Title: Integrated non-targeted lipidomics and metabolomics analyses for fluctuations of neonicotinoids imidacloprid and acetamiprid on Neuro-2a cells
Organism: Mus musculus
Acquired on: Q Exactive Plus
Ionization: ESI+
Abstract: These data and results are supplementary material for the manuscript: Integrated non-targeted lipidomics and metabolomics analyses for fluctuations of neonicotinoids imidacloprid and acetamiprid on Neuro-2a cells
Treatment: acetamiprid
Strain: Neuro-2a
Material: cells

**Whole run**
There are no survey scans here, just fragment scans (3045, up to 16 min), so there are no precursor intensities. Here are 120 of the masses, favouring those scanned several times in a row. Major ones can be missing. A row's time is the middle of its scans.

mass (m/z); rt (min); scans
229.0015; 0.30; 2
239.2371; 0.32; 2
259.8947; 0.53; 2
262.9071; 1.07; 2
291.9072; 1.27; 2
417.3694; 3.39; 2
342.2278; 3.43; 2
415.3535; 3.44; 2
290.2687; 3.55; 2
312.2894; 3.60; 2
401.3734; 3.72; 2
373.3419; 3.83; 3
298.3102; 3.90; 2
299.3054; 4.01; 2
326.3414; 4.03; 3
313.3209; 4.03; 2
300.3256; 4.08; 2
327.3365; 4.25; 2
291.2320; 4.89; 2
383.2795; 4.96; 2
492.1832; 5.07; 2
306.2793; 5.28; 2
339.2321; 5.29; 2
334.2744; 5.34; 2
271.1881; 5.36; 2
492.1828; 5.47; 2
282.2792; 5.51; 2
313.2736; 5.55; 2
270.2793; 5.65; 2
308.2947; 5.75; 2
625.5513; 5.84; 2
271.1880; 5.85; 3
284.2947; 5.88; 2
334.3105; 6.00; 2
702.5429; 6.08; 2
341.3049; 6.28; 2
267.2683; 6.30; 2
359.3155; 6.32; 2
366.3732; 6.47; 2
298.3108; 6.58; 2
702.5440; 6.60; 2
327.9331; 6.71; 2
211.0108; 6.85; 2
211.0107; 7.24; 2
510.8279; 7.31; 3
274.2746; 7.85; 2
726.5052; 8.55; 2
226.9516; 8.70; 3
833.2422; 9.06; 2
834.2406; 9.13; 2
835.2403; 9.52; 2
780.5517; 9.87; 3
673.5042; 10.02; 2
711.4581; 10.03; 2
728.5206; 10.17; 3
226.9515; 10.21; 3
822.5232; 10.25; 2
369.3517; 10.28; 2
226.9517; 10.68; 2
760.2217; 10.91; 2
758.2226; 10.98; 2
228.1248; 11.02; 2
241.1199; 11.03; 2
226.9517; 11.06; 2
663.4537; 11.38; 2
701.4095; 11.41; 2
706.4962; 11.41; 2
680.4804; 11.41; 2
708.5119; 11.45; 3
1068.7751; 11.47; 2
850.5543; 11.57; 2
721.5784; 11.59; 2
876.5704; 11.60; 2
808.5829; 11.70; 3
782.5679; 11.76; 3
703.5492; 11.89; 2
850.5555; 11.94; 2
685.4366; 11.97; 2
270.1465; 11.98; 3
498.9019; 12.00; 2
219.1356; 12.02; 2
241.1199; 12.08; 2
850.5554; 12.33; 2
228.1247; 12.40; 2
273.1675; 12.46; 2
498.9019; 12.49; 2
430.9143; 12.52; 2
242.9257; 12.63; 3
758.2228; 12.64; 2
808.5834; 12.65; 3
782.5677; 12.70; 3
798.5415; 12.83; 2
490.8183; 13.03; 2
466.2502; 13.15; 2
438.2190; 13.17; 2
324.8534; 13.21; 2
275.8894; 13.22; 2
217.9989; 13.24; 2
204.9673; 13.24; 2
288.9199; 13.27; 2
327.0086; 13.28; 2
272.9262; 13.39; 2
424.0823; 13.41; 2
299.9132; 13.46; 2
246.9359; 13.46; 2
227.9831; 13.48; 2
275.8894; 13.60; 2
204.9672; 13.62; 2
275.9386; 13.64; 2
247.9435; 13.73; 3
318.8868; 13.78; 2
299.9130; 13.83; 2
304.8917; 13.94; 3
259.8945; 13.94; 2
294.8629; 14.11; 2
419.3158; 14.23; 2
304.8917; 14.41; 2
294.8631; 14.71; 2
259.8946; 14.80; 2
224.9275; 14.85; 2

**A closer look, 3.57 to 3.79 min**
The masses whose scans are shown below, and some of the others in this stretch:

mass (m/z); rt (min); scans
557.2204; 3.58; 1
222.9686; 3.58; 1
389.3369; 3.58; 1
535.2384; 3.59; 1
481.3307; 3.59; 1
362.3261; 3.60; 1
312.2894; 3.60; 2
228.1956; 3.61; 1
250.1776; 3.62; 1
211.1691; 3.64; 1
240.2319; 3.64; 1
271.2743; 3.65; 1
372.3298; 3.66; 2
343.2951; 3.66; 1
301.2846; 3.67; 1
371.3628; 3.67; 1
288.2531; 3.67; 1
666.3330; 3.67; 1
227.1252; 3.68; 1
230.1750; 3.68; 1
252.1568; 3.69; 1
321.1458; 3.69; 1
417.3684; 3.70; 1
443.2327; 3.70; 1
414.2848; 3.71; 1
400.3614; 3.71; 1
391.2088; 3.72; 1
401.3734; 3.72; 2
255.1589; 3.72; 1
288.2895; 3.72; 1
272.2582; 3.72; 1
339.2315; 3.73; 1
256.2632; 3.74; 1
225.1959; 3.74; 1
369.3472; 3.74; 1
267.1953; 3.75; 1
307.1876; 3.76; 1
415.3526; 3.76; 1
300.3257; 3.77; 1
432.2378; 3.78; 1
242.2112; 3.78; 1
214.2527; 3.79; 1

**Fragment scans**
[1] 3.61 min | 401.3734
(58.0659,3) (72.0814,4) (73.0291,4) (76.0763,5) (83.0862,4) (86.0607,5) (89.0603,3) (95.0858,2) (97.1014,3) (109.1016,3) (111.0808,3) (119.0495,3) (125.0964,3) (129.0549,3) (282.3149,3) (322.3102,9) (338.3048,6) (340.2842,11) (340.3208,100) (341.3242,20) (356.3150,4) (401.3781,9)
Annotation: [M+H]+ of C23H48N2O3; a weak lead is CCCCCCC(O)CCCCCCCCCCC(=O)NCCC[N+](C)(C)[O-] or something close to it.
Peak formulas, by exact mass:
  401.3781 C23H49N2O3+ (precursor)
  340.3208 C21H42NO2+
  322.3102 C21H40NO+
  86.0607 C4H8NO+
  76.0763 C3H10NO+
  72.0814 C4H10N+

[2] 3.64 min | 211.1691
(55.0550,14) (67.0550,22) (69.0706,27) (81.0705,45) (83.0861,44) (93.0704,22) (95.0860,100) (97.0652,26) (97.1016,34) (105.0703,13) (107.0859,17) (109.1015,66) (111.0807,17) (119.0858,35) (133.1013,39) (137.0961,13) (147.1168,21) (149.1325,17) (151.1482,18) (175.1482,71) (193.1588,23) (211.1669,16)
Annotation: Likely the lipid FA 13:1;O (C13H24O3, [M+H-H2O]+).
Peak formulas, by exact mass:
  193.1588 C13H21O+
  175.1482 C13H19+
  151.1482 C11H19+
  149.1325 C11H17+
  147.1168 C11H15+
  137.0961 C9H13O+
  133.1013 C10H13+
  111.0807 C7H11O+
  109.1015 C8H13+
  107.0859 C8H11+
  105.0703 C8H9+
  97.1016 C7H13+
  97.0652 C6H9O+
  95.0860 C7H11+
  93.0704 C7H9+
  83.0861 C6H11+
  81.0705 C6H9+
  69.0706 C5H9+
  67.0550 C5H7+
  55.0550 C4H7+

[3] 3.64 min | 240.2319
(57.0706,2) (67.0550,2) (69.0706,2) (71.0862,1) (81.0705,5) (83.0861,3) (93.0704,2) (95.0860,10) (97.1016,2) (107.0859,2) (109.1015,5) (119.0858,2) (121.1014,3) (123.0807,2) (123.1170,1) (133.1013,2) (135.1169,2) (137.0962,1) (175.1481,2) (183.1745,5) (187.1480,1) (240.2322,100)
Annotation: C15H30NO+; most likely C15H26O as [M+NH4]+. No structure assigned.
Peak formulas, by exact mass:
  240.2322 C15H30NO+ (precursor)
  183.1745 C12H23O+
  123.1170 C9H15+
  123.0807 C8H11O+
  121.1014 C9H13+
  119.0858 C9H11+
  109.1015 C8H13+
  107.0859 C8H11+
  97.1016 C7H13+
  95.0860 C7H11+
  93.0704 C7H9+
  83.0861 C6H11+
  81.0705 C6H9+
  71.0862 C5H11+
  69.0706 C5H9+
  67.0550 C5H7+
  57.0706 C4H9+

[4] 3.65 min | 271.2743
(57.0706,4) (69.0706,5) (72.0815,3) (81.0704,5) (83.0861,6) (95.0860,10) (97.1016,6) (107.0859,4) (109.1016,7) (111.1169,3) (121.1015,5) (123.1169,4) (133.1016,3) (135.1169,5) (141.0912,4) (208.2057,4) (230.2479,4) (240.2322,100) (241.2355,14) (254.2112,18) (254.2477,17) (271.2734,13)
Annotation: Ion formula C16H35N2O+; adduct and structure open.
Peak formulas, by exact mass:
  271.2734 C16H35N2O+ (precursor)
  254.2477 C16H32NO+
  240.2322 C15H30NO+
  230.2479 C14H32NO+
  135.1169 C10H15+
  121.1015 C9H13+
  109.1016 C8H13+
  107.0859 C8H11+
  97.1016 C7H13+
  95.0860 C7H11+
  83.0861 C6H11+
  81.0704 C6H9+
  69.0706 C5H9+
  57.0706 C4H9+

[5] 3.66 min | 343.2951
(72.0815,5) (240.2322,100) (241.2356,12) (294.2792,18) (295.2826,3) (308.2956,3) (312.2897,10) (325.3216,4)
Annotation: Ion formula C19H39N2O3+; adduct and structure open. Class: Carboxylic acids and derivatives.
Peak formulas, by exact mass:
  240.2322 C15H30NO+
  72.0815 C4H10N+

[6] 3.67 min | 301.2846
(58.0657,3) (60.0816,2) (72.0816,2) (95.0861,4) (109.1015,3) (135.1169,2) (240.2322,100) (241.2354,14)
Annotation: [M+H]+ of C17H36N2O2; probably lauramidopropyl dimethylamine oxide, CCCCCCCCCCCC(=O)NCCC[N+](C)(C)[O-] or a near isomer. Class: Fatty Acyls.
Peak formulas, by exact mass:
  240.2322 C15H30NO+

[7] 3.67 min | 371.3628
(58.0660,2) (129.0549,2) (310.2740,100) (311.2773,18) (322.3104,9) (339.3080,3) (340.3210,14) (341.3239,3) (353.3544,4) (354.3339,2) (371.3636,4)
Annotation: Neutral losses: CH5N to 340.3210. Tentative formulas, best first: C22H47N2O2+ 0.64. The first would be C22H46N2O2 as [M+H]+. Assuming C22H47N2O2+: fragment formulas: 340.3210 C21H42NO2+, 322.3104 C21H40NO+.

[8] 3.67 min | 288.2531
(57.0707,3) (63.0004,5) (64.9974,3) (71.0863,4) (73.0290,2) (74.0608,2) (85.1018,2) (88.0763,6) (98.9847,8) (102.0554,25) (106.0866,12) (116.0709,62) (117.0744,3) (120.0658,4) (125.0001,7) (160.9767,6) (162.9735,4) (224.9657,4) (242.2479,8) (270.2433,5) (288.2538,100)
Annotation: [M+H]+ of C16H33NO3; a weak lead is 2-(dodecylamino)-3-hydroxybutanoic acid, CCCCCCCCCCCCNC(C(=O)O)C(C)O or something close to it.
Peak formulas, by exact mass:
  288.2538 C16H34NO3+ (precursor)
  270.2433 C16H32NO2+
  242.2479 C15H32NO+
  120.0658 C4H10NO3+
  116.0709 C5H10NO2+
  106.0866 C4H12NO2+
  102.0554 C4H8NO2+
  88.0763 C4H10NO+
  71.0863 C5H11+
  57.0707 C4H9+

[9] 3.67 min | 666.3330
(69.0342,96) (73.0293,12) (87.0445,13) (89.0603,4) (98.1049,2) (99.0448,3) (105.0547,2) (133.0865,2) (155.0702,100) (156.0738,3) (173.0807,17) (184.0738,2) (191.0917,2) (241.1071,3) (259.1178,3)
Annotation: C30H52NO15+; most likely C30H48O15 as [M+NH4]+. No structure assigned. Class: Carboxylic acids and derivatives.
Candidates for C30H48O15 [M+NH4]+, with the chance of each:
  0.17 CCOC(=O)CC(C)OC(=O)CC(C)OC(=O)CC(C)OC(=O)CC(C)OC(=O)CC(C)OC(=O)CC(C)OC(=O)CC(C)O (in silico)
  0.83 none of these
Peak formulas, by exact mass:
  173.0807 C8H13O4+
  155.0702 C8H11O3+
  87.0445 C4H7O2+
  73.0293 C3H5O2+
  69.0342 C4H5O+

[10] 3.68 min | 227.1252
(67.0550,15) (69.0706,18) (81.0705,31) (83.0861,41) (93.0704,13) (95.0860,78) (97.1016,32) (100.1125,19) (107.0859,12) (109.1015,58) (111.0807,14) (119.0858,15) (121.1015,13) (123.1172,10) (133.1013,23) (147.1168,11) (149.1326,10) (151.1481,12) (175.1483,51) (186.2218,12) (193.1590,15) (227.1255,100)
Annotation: Ion formula probably C10H20NaO4+.
Peak formulas, by exact mass:
  227.1255 C10H20NaO4+ (precursor)
  133.1013 C10H13+
  123.1172 C9H15+
  121.1015 C9H13+
  119.0858 C9H11+
  111.0807 C7H11O+
  109.1015 C8H13+
  107.0859 C8H11+
  97.1016 C7H13+
  95.0860 C7H11+
  93.0704 C7H9+
  83.0861 C6H11+
  81.0705 C6H9+
  69.0706 C5H9+
  67.0550 C5H7+

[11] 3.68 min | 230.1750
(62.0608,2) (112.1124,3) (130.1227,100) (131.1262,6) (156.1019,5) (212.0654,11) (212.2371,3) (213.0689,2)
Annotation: Putatively Icaridin (C12H23NO3, [M+H]+): CCC(C)OC(=O)N1CCCCC1CCO. (Organoheterocyclic compounds > Piperidines).
Peak formulas, by exact mass:
  156.1019 C8H14NO2+ (*C(=O)N1CCCCC1CCO)
  130.1227 C7H16NO+ (*N1CCCCC1CCO)
  112.1124 C7H14N+

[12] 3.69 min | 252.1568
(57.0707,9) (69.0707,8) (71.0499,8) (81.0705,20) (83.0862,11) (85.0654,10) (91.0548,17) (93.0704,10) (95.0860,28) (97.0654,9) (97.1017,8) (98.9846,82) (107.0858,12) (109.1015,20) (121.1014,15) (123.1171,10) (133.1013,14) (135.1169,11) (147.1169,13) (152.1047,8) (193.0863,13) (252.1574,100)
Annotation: Elutes with scan 11, and together they fit one molecule, C12H23NO3, as [M+H]+ there and [M+Na]+ here. C12H23NO3, seen as [M+Na]+; assigned to Icaridin, CCC(C)OC(=O)N1CCCCC1CCO. Another ion of the same compound would help confirm this.
Peak formulas, by exact mass:
  252.1574 C12H23NNaO3+ (precursor)
  152.1047 C7H15NNaO+
  147.1169 C11H15+
  135.1169 C10H15+
  133.1013 C10H13+
  123.1171 C9H15+
  121.1014 C9H13+
  109.1015 C8H13+
  107.0858 C8H11+
  97.1017 C7H13+
  97.0654 C6H9O+
  95.0860 C7H11+
  93.0704 C7H9+
  91.0548 C7H7+
  85.0654 C5H9O+
  83.0862 C6H11+
  81.0705 C6H9+
  71.0499 C4H7O+
  69.0707 C5H9+
  57.0707 C4H9+ (*C(C)CC)

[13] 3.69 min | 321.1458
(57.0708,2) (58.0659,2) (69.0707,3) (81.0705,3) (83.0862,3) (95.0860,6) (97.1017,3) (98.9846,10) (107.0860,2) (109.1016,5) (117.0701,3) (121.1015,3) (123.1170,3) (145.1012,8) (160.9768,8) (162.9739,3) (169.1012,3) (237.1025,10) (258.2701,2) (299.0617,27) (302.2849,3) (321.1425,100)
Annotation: By mass alone: 169.1012 C13H13+, 145.1012 C11H13+, 123.1170 C9H15+, 121.1015 C9H13+, 117.0701 C9H9+, 109.1016 C8H13+, 107.0860 C8H11+, 97.1017 C7H13+, 95.0860 C7H11+, 83.0862 C6H11+, 81.0705 C6H9+, 69.0707 C5H9+, 58.0659 C3H8N+.

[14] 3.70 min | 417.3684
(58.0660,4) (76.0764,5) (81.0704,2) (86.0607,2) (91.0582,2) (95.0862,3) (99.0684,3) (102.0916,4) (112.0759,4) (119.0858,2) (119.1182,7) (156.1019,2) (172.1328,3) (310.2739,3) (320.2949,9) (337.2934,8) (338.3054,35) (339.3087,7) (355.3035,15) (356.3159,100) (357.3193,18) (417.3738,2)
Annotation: Tentative formulas, best first: C23H49N2O4+ 0.87. The first would be C23H48N2O4 as [M+H]+. Assuming C23H49N2O4+: fragment formulas: 356.3159 C21H42NO3+, 338.3054 C21H40NO2+, 320.2949 C21H38NO+, 119.1182 C5H15N2O+, 102.0916 C5H12NO+, 76.0764 C3H10NO+.

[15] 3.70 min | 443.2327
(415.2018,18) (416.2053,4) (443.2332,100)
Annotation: Ion formula probably C28H31N2O3+. Class: Benzopyrans.
Peak formulas, by exact mass:
  443.2332 C28H31N2O3+ (precursor)
  415.2018 C26H27N2O3+

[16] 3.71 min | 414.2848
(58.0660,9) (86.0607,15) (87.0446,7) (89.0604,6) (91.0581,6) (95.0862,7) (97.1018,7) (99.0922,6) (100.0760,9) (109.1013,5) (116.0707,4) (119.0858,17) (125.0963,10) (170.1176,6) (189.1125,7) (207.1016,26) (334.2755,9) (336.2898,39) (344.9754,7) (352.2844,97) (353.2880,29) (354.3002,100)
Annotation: Ion formula probably C22H40NO6+.
Peak formulas, by exact mass:
  352.2844 C21H38NO3+
  336.2898 C21H38NO2+
  334.2755 C21H36NO2+
  207.1016 C12H15O3+
  189.1125 C9H17O4+
  170.1176 C9H16NO2+
  125.0963 C8H13O+
  119.0858 C9H11+
  116.0707 C5H10NO2+
  109.1013 C8H13+
  100.0760 C5H10NO+
  97.1018 C7H13+
  95.0862 C7H11+
  87.0446 C4H7O2+
  86.0607 C4H8NO+
  58.0660 C3H8N+

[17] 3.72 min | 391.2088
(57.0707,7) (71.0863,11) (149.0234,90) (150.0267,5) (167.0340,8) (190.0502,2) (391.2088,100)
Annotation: By mass alone: 71.0863 C5H11+, 57.0707 C4H9+. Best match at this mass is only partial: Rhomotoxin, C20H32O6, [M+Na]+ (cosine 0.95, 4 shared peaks).

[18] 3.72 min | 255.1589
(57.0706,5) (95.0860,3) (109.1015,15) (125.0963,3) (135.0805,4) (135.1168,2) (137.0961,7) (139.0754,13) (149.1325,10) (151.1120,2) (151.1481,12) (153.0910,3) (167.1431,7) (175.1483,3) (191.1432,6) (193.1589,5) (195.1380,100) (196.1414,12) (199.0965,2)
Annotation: Ion formula C14H23O4+; adduct and structure open.
Peak formulas, by exact mass:
  195.1380 C12H19O2+
  193.1589 C13H21O+
  191.1432 C13H19O+
  167.1431 C11H19O+
  151.1481 C11H19+
  149.1325 C11H17+
  139.0754 C8H11O2+
  137.0961 C9H13O+
  109.1015 C8H13+
  57.0706 C4H9+

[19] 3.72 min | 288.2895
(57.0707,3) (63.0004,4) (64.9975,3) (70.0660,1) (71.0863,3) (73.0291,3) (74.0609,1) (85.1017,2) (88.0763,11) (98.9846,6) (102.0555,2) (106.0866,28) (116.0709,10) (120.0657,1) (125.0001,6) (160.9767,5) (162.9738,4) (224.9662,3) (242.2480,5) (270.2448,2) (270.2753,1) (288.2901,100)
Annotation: Ion formula C17H38NO2+; adduct and structure open.
Candidates for C17H34O2 [M+NH4]+, with the chance of each:
  0.21 Methyl hexadecanoate, CCCCCCCCCCCCCCCC(=O)OC
  0.05 FA 17:0, CCCCCCCCCCCCCCCCC(=O)O
  0.74 none of these
Peak formulas, by exact mass:
  288.2901 C17H38NO2+ (precursor)
  242.2480 C15H32NO+
  106.0866 C4H12NO2+
  88.0763 C4H10NO+
  85.1017 C6H13+
  73.0291 C3H5O2+
  71.0863 C5H11+
  57.0707 C4H9+

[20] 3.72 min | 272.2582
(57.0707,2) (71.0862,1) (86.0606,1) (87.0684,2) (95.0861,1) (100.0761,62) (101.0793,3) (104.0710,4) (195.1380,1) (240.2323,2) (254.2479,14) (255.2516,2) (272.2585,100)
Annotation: C16H34NO2+; most likely C16H33NO2 as [M+H]+. No structure assigned.
Candidates for C16H33NO2 [M+H]+, with the chance of each:
  0.23 4-dodecyl-4-oxidomorpholin-4-ium, CCCCCCCCCCCC[N+]1([O-])CCOCC1
  0.77 none of these
Peak formulas, by exact mass:
  272.2585 C16H34NO2+ (precursor)
  254.2479 C16H32NO+
  104.0710 C4H10NO2+
  100.0761 C5H10NO+

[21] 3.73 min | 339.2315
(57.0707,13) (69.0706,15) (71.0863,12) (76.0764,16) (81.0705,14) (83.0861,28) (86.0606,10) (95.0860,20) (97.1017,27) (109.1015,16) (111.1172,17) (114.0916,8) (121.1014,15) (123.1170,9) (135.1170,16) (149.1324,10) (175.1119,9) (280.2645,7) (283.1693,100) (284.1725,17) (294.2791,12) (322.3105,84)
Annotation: Ion formula probably C23H31O2+. A better scan would help confirm this.
Peak formulas, by exact mass:
  283.1693 C19H23O2+
  175.1119 C12H15O+
  149.1324 C11H17+
  135.1170 C10H15+
  123.1170 C9H15+
  121.1014 C9H13+
  111.1172 C8H15+
  109.1015 C8H13+
  97.1017 C7H13+
  95.0860 C7H11+
  83.0861 C6H11+
  81.0705 C6H9+
  71.0863 C5H11+
  69.0706 C5H9+
  57.0707 C4H9+

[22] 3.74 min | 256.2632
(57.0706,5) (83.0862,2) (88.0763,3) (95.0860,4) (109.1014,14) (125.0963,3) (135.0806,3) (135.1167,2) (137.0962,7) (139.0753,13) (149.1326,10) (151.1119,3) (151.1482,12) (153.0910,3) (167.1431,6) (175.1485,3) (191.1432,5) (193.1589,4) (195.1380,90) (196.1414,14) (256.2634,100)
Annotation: By mass alone: 57.0706 C4H9+.

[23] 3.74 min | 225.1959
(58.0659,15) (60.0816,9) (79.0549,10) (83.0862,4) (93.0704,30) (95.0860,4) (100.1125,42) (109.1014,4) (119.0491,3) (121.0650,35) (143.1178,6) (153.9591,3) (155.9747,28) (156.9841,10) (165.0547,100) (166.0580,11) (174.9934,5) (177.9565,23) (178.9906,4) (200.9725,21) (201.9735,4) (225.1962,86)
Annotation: Ion formula probably C13H25N2O+.

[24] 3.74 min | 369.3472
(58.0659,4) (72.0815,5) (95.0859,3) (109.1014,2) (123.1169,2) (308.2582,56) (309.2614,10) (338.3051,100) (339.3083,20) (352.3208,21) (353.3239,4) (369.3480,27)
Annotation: C22H45N2O2+; most likely C22H44N2O2 as [M+H]+. No structure assigned.
Peak formulas, by exact mass:
  369.3480 C22H45N2O2+ (precursor)
  352.3208 C22H42NO2+
  338.3051 C21H40NO2+
  72.0815 C4H10N+
  58.0659 C3H8N+

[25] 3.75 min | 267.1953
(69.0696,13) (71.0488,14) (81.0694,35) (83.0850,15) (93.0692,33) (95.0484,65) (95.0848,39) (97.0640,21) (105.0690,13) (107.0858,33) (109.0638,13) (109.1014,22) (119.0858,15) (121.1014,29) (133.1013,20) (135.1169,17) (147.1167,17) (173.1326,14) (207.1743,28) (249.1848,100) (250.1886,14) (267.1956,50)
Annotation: Ion formula C16H27O3+; adduct and structure open.
Peak formulas, by exact mass:
  267.1956 C16H27O3+ (precursor)
  249.1848 C16H25O2+
  207.1743 C14H23O+
  173.1326 C13H17+
  147.1167 C11H15+
  135.1169 C10H15+
  133.1013 C10H13+
  121.1014 C9H13+
  119.0858 C9H11+
  109.1014 C8H13+
  107.0858 C8H11+
  83.0850 C6H11+
  81.0694 C6H9+
  71.0488 C4H7O+
  69.0696 C5H9+

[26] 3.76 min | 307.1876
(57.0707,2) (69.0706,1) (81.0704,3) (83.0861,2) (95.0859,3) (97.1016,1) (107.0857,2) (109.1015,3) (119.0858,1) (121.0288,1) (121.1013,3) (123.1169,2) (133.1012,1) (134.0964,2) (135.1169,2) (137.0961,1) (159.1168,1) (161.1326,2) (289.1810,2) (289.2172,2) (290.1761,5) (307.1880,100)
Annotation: C16H28NaO4+; most likely C16H28O4 as [M+Na]+. No structure assigned.
Peak formulas, by exact mass:
  307.1880 C16H28NaO4+ (precursor)
  161.1326 C12H17+
  159.1168 C12H15+
  137.0961 C9H13O+
  135.1169 C10H15+
  133.1012 C10H13+
  123.1169 C9H15+
  121.1013 C9H13+
  121.0288 C7H5O2+
  119.0858 C9H11+
  109.1015 C8H13+
  107.0857 C8H11+
  97.1016 C7H13+
  95.0859 C7H11+
  83.0861 C6H11+
  81.0704 C6H9+
  69.0706 C5H9+
  57.0707 C4H9+

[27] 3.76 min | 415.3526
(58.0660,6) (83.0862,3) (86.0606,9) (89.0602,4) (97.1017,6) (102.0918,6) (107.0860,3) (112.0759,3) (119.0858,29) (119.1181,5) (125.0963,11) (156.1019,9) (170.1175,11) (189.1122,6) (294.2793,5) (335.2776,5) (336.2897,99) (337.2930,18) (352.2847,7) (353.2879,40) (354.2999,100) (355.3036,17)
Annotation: C23H47N2O4+; most likely C23H46N2O4 as [M+H]+. No structure assigned.

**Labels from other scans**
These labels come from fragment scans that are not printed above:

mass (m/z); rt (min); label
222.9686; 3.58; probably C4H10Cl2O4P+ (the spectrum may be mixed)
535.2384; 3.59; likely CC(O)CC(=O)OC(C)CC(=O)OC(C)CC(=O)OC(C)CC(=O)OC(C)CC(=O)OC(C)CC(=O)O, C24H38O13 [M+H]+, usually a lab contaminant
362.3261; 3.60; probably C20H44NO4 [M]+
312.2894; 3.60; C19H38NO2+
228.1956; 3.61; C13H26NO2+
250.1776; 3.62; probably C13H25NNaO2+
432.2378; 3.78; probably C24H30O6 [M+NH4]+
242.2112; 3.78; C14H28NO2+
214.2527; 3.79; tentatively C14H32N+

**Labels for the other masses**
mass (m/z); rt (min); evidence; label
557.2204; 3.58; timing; probably [M+Na]+ of the molecule that gives 535.2384 (C24H38O13), usually a lab contaminant
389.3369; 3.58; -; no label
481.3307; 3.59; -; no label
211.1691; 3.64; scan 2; likely FA 13:1;O, C13H24O3 [M+H-H2O]+
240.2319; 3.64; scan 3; probably C15H26O [M+NH4]+
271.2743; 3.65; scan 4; C16H35N2O+
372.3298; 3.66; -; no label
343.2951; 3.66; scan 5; C19H39N2O3+
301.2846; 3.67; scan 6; likely lauramidopropyl dimethylamine oxide or an isomer, C17H36N2O2 [M+H]+, usually a lab contaminant
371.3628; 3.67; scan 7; no label
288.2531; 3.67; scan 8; tentatively 2-(dodecylamino)-3-hydroxybutanoic acid or an isomer, C16H33NO3 [M+H]+
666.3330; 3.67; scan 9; probably C30H48O15 [M+NH4]+
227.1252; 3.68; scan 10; tentatively C10H20NaO4+
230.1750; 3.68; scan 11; putatively Icaridin, C12H23NO3 [M+H]+
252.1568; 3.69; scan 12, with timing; probably [M+Na]+ of the molecule that gives 230.1750 (putatively Icaridin)
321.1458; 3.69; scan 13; no label
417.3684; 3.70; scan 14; no label
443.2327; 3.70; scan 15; tentatively C28H31N2O3+
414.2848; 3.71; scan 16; tentatively C22H40NO6+
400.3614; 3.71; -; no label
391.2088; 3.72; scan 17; no label
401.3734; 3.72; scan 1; tentatively CCCCCCC(O)CCCCCCCCCCC(=O)NCCC[N+](C)(C)[O-] or an isomer, C23H48N2O3 [M+H]+
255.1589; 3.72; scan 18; C14H23O4+
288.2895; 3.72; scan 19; C17H38NO2+
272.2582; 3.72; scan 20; probably C16H33NO2 [M+H]+
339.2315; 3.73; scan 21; tentatively C23H31O2+
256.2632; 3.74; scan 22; no label
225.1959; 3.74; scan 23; tentatively C13H25N2O+
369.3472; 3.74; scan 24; probably C22H44N2O2 [M+H]+
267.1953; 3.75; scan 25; C16H27O3+
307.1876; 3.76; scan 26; probably C16H28O4 [M+Na]+
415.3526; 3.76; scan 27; probably C23H46N2O4 [M+H]+
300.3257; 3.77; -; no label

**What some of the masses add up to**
- At 3.59 min, 2 masses probably come from one molecule, likely CC(O)CC(=O)OC(C)CC(=O)OC(C)CC(=O)OC(C)CC(=O)OC(C)CC(=O)OC(C)CC(=O)O (C24H38O13), usually a lab contaminant: 535.2384 [M+H]+ and 557.2204 [M+Na]+.
- At 3.68 min, 2 masses probably come from one molecule, putatively Icaridin (C12H23NO3): 230.1750 [M+H]+ and 252.1568 [M+Na]+.